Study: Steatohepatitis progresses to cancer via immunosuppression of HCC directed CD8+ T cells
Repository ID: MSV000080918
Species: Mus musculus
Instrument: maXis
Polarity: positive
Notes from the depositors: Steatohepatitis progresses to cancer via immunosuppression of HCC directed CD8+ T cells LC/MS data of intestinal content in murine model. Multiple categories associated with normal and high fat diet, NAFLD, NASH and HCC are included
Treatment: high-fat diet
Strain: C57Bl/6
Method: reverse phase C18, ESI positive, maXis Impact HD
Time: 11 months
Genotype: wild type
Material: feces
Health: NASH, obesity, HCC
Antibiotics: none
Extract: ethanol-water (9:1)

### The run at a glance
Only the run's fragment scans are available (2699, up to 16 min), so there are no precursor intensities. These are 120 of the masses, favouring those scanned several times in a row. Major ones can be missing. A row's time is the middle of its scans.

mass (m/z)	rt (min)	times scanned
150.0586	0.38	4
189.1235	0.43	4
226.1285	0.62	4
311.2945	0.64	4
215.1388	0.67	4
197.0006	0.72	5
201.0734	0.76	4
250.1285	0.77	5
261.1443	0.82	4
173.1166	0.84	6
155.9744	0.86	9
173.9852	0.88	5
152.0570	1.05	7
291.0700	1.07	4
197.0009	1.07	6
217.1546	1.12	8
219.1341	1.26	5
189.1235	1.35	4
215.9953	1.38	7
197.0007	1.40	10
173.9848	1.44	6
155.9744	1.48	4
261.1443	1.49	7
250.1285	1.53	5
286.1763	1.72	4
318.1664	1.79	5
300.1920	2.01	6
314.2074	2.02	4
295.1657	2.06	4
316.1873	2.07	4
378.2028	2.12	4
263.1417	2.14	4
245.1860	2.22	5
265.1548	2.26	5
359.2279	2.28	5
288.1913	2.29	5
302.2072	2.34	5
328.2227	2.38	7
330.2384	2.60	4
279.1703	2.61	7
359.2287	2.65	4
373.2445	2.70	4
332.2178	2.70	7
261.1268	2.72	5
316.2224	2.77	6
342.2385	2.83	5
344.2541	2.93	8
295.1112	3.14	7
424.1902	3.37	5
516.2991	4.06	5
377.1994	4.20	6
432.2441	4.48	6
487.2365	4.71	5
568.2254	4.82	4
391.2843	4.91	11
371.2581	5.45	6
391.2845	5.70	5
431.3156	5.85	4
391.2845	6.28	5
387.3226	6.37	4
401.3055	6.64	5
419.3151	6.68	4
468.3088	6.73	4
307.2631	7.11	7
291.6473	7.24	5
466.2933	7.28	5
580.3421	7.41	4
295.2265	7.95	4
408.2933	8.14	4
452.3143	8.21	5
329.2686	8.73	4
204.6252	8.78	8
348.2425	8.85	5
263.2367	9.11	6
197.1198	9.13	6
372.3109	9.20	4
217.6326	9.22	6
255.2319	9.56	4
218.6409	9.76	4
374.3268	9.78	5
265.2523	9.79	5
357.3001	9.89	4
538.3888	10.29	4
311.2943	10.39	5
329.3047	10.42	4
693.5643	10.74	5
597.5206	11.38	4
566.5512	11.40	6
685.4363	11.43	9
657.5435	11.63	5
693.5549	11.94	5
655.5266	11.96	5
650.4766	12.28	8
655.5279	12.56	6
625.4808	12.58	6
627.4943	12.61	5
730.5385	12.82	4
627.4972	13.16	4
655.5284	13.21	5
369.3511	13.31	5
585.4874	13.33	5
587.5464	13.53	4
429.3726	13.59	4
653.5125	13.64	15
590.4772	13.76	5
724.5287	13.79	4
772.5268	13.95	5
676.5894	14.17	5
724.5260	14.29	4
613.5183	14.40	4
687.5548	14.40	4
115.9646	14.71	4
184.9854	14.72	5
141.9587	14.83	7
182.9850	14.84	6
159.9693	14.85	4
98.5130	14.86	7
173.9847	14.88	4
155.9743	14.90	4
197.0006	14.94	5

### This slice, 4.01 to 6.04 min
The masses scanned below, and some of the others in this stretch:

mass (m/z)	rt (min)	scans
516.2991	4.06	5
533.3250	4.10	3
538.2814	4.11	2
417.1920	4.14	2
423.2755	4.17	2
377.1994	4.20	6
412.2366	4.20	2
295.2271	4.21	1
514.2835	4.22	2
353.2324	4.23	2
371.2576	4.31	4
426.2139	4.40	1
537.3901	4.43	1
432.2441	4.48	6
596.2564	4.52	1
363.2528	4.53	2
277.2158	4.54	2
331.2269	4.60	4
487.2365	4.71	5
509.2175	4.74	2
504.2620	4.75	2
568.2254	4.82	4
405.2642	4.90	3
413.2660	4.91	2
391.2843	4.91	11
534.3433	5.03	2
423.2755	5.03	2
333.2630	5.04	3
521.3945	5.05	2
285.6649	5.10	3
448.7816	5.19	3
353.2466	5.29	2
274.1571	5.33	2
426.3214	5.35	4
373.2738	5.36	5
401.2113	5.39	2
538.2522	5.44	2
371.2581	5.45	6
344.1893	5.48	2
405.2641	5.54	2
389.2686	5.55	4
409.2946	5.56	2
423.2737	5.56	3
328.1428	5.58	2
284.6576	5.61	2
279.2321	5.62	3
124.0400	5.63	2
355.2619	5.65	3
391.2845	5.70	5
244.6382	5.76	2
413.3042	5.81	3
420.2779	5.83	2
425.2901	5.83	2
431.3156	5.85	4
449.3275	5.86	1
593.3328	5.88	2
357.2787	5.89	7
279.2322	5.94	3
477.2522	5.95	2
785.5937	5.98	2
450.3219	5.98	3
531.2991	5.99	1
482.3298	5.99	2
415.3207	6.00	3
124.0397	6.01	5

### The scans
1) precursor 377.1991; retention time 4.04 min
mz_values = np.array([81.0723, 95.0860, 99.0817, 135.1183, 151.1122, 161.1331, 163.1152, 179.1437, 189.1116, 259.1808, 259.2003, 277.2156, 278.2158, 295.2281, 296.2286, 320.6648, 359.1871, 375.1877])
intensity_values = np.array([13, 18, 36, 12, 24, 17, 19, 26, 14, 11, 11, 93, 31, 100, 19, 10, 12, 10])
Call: Fragments with one fitting formula: 161.1331 C12H17+, 151.1122 C10H15O+, 95.0860 C7H11+. No confident formula. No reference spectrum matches.

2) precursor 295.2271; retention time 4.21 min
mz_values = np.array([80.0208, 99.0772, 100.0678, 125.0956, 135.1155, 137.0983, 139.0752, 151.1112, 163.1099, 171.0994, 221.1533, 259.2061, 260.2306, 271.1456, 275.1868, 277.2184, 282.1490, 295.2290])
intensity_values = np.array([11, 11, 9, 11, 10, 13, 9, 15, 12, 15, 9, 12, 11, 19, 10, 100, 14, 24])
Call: Ion formula C18H31O3+; adduct and structure open.

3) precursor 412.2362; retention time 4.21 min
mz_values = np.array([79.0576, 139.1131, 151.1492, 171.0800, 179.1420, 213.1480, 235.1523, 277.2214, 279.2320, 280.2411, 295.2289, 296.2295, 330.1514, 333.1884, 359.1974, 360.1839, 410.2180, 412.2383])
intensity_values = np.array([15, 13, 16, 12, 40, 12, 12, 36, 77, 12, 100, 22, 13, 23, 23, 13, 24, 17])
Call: Fragments with one fitting formula: 151.1492 C11H19+. No confident formula. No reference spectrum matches.

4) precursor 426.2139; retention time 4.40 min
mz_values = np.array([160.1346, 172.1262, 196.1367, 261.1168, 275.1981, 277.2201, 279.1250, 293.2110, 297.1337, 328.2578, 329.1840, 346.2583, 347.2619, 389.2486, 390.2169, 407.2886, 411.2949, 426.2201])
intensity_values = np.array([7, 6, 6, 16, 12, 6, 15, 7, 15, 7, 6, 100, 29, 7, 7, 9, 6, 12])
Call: Precursor loses SO3 to 346.2583. No confident formula. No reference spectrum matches.

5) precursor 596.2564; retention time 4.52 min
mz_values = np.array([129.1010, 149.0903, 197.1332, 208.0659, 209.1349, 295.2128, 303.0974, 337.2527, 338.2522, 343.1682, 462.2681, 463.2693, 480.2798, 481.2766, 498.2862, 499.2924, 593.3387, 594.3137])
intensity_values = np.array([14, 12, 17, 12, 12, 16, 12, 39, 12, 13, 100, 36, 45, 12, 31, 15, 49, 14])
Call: Ion formula C26H46NO10S2+; adduct and structure open. Class: Steroids and steroid derivatives.
Peak formulas, by exact mass: m/z 197.1332 C15H17+; m/z 295.2128 C14H31O6+; m/z 303.0974 C13H21NO3S2+•; m/z 337.2527 C24H33O+; m/z 338.2522 C20H36NOS+; m/z 480.2798 C22H42NO10+
Structure candidates for C26H45NO10S2 [M+H]+, most likely first: 3-Sulfocholyltaurine, CC(CCC(=O)NCCS(=O)(=O)O)C1CCC2C3C(O)CC4CC(OS(=O)(=O)O)CCC4(C)C3CC(O)C12C (10%); CC(CCC(=O)NCCS(=O)(=O)O)C1CCC2C3C(OS(=O)(=O)O)CC4CC(O)CCC4(C)C3CC(O)C12C (4%); CC(CCC(=O)NCCS(=O)(=O)O)C1CCC2C3C(OS(=O)(=O)O)C(O)C4CC(O)CCC4(C)C3CCC12C (4%); not listed (82%)

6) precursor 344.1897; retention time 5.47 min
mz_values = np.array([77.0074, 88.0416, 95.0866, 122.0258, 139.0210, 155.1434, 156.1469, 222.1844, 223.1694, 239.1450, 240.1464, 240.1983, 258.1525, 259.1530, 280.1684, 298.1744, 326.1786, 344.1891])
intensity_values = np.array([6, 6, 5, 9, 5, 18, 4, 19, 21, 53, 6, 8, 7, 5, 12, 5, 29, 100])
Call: Best ion formula, uncertain: C17H30NO4S+. A better scan would help confirm this.

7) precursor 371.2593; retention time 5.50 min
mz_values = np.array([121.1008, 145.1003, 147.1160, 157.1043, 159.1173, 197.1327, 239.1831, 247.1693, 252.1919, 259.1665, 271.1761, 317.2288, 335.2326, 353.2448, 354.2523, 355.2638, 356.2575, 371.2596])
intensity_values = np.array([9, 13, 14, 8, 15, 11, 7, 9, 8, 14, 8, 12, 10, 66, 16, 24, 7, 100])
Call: Ion formula C24H35O3+; adduct and structure open.

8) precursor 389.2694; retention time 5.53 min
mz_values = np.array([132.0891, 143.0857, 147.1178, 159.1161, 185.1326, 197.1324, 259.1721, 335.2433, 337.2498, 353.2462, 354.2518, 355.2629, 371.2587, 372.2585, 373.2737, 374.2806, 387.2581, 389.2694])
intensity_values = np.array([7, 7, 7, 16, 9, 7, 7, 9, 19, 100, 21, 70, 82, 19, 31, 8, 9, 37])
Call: Ion formula C24H37O4+; adduct and structure open. A better scan would help confirm this.

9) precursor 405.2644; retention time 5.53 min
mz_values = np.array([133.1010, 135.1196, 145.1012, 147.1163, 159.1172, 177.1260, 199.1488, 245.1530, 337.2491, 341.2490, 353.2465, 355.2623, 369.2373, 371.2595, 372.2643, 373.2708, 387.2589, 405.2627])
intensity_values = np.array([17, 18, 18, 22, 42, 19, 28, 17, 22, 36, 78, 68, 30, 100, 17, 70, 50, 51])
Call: Ion formula C24H37O5+; adduct and structure open.

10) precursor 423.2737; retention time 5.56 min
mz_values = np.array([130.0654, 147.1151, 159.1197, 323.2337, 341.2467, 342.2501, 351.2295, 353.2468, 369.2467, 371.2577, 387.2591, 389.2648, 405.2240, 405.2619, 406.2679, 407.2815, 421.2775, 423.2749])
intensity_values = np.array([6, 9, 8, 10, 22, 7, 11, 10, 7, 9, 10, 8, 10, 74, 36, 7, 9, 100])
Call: Ion formula C24H39O6+; adduct and structure open. A better scan would help confirm this.

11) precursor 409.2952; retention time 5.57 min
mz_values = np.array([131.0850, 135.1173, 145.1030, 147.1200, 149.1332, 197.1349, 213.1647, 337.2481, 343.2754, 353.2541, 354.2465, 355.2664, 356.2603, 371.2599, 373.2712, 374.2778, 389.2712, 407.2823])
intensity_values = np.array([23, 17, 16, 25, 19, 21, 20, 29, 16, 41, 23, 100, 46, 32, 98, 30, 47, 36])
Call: Ion formula C24H41O5+; adduct and structure open.

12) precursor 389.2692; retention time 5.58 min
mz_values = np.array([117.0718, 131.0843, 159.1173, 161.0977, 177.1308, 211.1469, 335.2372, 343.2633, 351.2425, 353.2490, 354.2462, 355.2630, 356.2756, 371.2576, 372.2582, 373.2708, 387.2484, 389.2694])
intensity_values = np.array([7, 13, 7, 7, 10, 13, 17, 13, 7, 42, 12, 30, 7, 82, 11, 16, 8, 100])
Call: Likely formula C24H36O4 ([M+H]+, ion C24H37O4+). Class: Steroids and steroid derivatives.
Peak formulas, by exact mass: m/z 159.1173 C12H15+; m/z 335.2372 C24H31O+ (loss of 3 H2O); m/z 343.2633 C23H35O2+ (loss of CH2O2); m/z 353.2490 C24H33O2+ (loss of 2 H2O); m/z 371.2576 C24H35O3+ (loss of H2O); m/z 389.2694 C24H37O4+ (precursor)
Structure candidates, most likely first: 3,12-Diketocholanic acid, CC(CCC(=O)O)C1CCC2C3CCC4CC(=O)CCC4(C)C3CC(=O)C12C as [M+H]+ (5%); CC(CCC(=O)O)C1CCC2C3C(O)C(O)C4CC(O)CCC4(C)C3CC(O)C12C as [M+H-2H2O]+ (5%); 3beta-Hydroxy-7-oxochol-5-en-24-oic Acid, CC(CCC(=O)O)C1CCC2C3C(=O)C=C4CC(O)CCC4(C)C3CCC12C as [M+H]+ (4%); 3beta,7alpha,12alpha-Trihydroxychol-5-en-24-oic Acid, CC(CCC(=O)O)C1CCC2C3C(O)C=C4CC(O)CCC4(C)C3CC(O)C12C as [M+H-H2O]+ (4%); not listed (82%)

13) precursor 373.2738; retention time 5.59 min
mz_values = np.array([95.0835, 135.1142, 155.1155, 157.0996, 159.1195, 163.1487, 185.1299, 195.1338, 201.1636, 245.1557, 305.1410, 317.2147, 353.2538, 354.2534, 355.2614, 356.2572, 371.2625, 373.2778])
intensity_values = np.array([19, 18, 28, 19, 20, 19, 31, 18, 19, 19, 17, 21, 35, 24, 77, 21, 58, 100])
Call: Fragments with one fitting formula: 163.1487 C12H19+. No confident formula. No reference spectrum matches.

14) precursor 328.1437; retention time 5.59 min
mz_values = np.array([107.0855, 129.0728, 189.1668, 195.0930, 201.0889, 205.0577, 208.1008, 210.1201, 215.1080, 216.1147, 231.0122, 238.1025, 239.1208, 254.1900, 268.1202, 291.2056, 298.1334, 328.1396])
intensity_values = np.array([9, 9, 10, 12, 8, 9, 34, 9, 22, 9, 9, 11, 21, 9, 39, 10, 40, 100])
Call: Precursor loses CH2O to 298.1334. Fragments with one fitting formula: 107.0855 C8H11+. No confident formula. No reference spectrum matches.

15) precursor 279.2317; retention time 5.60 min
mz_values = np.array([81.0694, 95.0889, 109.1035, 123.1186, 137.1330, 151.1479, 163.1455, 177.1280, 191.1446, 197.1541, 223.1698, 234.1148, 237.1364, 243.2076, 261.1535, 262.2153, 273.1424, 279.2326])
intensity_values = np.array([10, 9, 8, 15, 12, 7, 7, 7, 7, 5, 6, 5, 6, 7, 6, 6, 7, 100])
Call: Ion formula C18H31O2+; adduct and structure open.

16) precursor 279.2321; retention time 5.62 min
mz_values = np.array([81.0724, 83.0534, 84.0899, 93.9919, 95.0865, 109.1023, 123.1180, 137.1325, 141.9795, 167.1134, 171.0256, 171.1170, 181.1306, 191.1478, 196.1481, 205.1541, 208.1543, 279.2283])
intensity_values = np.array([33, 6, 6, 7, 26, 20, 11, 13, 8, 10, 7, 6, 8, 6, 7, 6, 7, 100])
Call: Fragments with one fitting formula: 137.1325 C10H17+, 95.0865 C7H11+. No confident formula. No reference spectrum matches.

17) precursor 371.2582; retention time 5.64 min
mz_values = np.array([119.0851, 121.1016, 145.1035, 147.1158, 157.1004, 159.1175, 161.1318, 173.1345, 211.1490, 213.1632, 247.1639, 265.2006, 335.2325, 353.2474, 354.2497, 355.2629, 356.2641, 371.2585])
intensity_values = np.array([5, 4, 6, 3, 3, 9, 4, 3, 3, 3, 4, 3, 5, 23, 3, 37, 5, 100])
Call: Ion formula C24H35O3+; adduct and structure open. A better scan would help confirm this.

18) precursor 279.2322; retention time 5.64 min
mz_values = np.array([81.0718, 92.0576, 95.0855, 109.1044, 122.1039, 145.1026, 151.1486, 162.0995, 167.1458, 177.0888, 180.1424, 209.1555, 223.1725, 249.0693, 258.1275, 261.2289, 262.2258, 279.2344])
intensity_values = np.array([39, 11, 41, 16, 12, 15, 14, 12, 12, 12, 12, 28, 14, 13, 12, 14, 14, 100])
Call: Fragments with one fitting formula: 151.1486 C11H19+, 95.0855 C7H11+. No confident formula. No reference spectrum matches.

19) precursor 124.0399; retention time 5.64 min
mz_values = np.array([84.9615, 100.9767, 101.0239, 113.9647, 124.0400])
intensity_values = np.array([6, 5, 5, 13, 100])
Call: Best ion formula, uncertain: C6H6NO2+. A better scan would help confirm this.

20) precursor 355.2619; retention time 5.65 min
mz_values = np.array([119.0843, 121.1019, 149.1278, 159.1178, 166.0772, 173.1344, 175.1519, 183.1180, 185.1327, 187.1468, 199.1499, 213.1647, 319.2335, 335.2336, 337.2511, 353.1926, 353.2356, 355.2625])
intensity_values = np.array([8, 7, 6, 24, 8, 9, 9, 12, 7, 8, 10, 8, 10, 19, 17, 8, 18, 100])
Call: Ion formula C24H35O2+; adduct and structure open. A better scan would help confirm this.

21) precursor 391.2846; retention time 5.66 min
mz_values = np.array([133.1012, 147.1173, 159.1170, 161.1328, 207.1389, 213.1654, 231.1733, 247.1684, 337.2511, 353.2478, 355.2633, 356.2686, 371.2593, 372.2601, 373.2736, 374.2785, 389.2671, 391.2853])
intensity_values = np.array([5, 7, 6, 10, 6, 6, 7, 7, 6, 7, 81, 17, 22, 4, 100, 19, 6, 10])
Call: Ion formula C24H39O4+; adduct and structure open.
Peak formulas, by exact mass: m/z 133.1012 C10H13+; m/z 147.1173 C11H15+; m/z 159.1170 C12H15+; m/z 161.1328 C12H17+; m/z 207.1389 C13H19O2+; m/z 213.1654 C16H21+; m/z 355.2633 C24H35O2+ (loss of 2 H2O); m/z 373.2736 C24H37O3+ (loss of H2O); m/z 391.2853 C24H39O4+ (precursor)
Structure candidates, most likely first: 3beta-Hydroxy-11-oxo-5beta-cholan-24-oic Acid, CC(CCC(=O)O)C1CCC2C3CCC4CC(O)CCC4(C)C3C(=O)CC12C as [M+H]+ (6%); cholic acid, CC(CCC(=O)O)C1CCC2C3C(O)CC4CC(O)CCC4(C)C3CC(O)C12C as [M+H-H2O]+ (4%); 3a,7k-chenodeoxy-cholic-acid, CC(CCC(=O)O)C1CCC2C3C(=O)CC4CC(O)CCC4(C)C3CCC12C as [M+H]+ (4%); not listed (86%)

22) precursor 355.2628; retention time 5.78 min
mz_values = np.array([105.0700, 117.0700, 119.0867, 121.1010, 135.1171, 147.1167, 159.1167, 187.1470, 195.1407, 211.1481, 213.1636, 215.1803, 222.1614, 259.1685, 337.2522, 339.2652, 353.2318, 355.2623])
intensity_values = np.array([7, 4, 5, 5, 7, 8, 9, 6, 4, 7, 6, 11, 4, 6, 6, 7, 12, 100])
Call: Ion formula C24H35O2+; adduct and structure open. Class: Steroids and steroid derivatives. May be an in-source fragment.
Peak formulas, by exact mass: m/z 105.0700 C8H9+; m/z 117.0700 C9H9+; m/z 119.0867 C9H11+; m/z 121.1010 C9H13+; m/z 135.1171 C10H15+; m/z 147.1167 C11H15+; m/z 159.1167 C12H15+; m/z 211.1481 C16H19+; m/z 213.1636 C16H21+; m/z 215.1803 C16H23+; m/z 222.1614 C14H22O2+•; m/z 337.2522 C24H33O+ (loss of H2O); m/z 355.2623 C24H35O2+ (precursor)

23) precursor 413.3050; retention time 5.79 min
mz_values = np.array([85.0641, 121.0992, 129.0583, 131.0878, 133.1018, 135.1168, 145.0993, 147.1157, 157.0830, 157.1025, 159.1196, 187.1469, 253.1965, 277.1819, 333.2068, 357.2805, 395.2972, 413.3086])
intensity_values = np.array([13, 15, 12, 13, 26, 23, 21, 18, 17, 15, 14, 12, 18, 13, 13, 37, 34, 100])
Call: Ion formula C27H41O3+; adduct and structure open.

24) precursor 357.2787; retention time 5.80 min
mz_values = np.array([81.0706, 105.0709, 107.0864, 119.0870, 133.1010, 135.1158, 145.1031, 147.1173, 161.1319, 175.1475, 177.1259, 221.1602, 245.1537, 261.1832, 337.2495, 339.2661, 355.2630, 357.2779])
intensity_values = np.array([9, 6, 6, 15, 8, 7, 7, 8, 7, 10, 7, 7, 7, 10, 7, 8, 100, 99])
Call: Ion formula C24H37O2+; adduct and structure open.

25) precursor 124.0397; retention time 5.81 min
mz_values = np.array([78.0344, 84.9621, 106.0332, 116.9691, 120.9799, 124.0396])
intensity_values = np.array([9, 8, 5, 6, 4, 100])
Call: Likely formula C6H5NO2 ([M+H]+, ion C6H6NO2+).

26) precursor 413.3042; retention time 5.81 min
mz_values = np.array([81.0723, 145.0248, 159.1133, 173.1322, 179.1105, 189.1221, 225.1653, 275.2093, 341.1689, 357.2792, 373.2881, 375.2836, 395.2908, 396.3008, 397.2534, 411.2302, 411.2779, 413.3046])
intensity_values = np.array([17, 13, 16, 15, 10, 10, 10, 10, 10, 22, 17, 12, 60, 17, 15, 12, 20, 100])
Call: Ion formula C27H41O3+; adduct and structure open. A better scan would help confirm this.

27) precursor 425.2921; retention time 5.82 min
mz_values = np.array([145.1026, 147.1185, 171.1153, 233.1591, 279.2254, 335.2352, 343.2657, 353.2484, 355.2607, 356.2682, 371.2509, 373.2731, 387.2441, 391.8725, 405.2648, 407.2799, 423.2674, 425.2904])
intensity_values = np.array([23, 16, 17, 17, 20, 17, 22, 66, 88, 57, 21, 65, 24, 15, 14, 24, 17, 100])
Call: Ion formula C24H41O6+; adduct and structure open. A better scan would help confirm this.

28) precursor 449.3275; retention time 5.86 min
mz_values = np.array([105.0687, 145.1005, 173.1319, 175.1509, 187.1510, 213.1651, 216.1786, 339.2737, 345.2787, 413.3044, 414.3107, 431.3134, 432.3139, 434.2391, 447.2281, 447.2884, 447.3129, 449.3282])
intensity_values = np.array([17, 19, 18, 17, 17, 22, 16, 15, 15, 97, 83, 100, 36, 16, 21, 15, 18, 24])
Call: Best ion formula, uncertain: C27H45O5+.

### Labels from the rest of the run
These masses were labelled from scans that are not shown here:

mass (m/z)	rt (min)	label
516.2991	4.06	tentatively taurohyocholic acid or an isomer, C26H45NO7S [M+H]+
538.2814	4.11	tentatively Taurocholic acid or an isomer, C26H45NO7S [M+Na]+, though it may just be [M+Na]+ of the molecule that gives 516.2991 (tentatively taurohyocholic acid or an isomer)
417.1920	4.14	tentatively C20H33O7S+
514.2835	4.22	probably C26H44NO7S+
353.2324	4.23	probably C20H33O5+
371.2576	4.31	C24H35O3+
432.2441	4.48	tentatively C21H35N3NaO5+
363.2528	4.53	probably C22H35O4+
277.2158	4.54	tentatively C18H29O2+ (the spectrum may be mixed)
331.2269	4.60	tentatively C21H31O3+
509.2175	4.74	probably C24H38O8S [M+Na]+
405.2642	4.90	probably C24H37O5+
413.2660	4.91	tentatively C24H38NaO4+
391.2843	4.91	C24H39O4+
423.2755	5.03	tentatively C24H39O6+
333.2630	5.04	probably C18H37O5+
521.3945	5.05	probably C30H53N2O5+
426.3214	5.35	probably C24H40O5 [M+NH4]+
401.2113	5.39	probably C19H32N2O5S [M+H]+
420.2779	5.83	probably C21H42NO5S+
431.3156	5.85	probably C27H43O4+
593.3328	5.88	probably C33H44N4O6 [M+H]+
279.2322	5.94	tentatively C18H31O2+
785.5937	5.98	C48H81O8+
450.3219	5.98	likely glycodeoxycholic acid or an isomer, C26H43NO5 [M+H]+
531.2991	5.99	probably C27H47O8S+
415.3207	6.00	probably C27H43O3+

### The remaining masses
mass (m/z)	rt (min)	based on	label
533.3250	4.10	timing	probably [M+NH4]+ of the molecule that gives 516.2991 (tentatively taurohyocholic acid or an isomer)
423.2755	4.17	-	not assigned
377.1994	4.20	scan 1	not assigned
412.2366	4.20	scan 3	not assigned
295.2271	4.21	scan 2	probably C18H31O3+
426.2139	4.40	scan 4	not assigned
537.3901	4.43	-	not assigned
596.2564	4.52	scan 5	C26H46NO10S2+
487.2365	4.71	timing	probably [M+H]+ of the molecule that gives 509.2175 (C24H38O8S)
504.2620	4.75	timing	probably [M+NH4]+ of the molecule that gives 509.2175 (C24H38O8S)
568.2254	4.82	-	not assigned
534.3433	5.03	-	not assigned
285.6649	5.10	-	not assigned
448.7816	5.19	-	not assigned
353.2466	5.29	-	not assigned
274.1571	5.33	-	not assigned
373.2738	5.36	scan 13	not assigned
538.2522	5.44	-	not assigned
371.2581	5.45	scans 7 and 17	probably C24H35O3+
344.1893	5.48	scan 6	tentatively C17H30NO4S+
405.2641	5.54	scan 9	probably C24H37O5+
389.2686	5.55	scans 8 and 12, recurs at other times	probably C24H36O4 [M+H]+ (perhaps background, or a peak's tail)
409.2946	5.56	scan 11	probably C24H41O5+
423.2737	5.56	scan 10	probably C24H39O6+
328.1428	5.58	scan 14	not assigned
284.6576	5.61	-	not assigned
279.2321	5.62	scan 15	probably C18H31O2+
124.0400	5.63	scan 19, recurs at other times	tentatively C6H6NO2+ (perhaps background, or a peak's tail)
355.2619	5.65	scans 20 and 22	probably C24H35O2+
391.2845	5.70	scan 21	C24H39O4+
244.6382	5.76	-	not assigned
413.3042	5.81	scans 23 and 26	probably C27H41O3+
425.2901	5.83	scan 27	probably C24H41O6+
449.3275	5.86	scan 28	tentatively C27H45O5+
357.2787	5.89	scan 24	probably C24H37O2+
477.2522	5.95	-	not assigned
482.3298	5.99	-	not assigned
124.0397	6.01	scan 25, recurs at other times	probably C6H5NO2 [M+H]+ (perhaps background, or a peak's tail)

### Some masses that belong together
- At 4.06 min, 2 masses probably come from one molecule, tentatively taurohyocholic acid or an isomer (C26H45NO7S): 516.2991 [M+H]+ and 533.3250 [M+NH4]+.
- At 4.74 min, 3 masses probably come from one molecule, C24H38O8S: 509.2175 [M+Na]+, 487.2365 [M+H]+ and 504.2620 [M+NH4]+.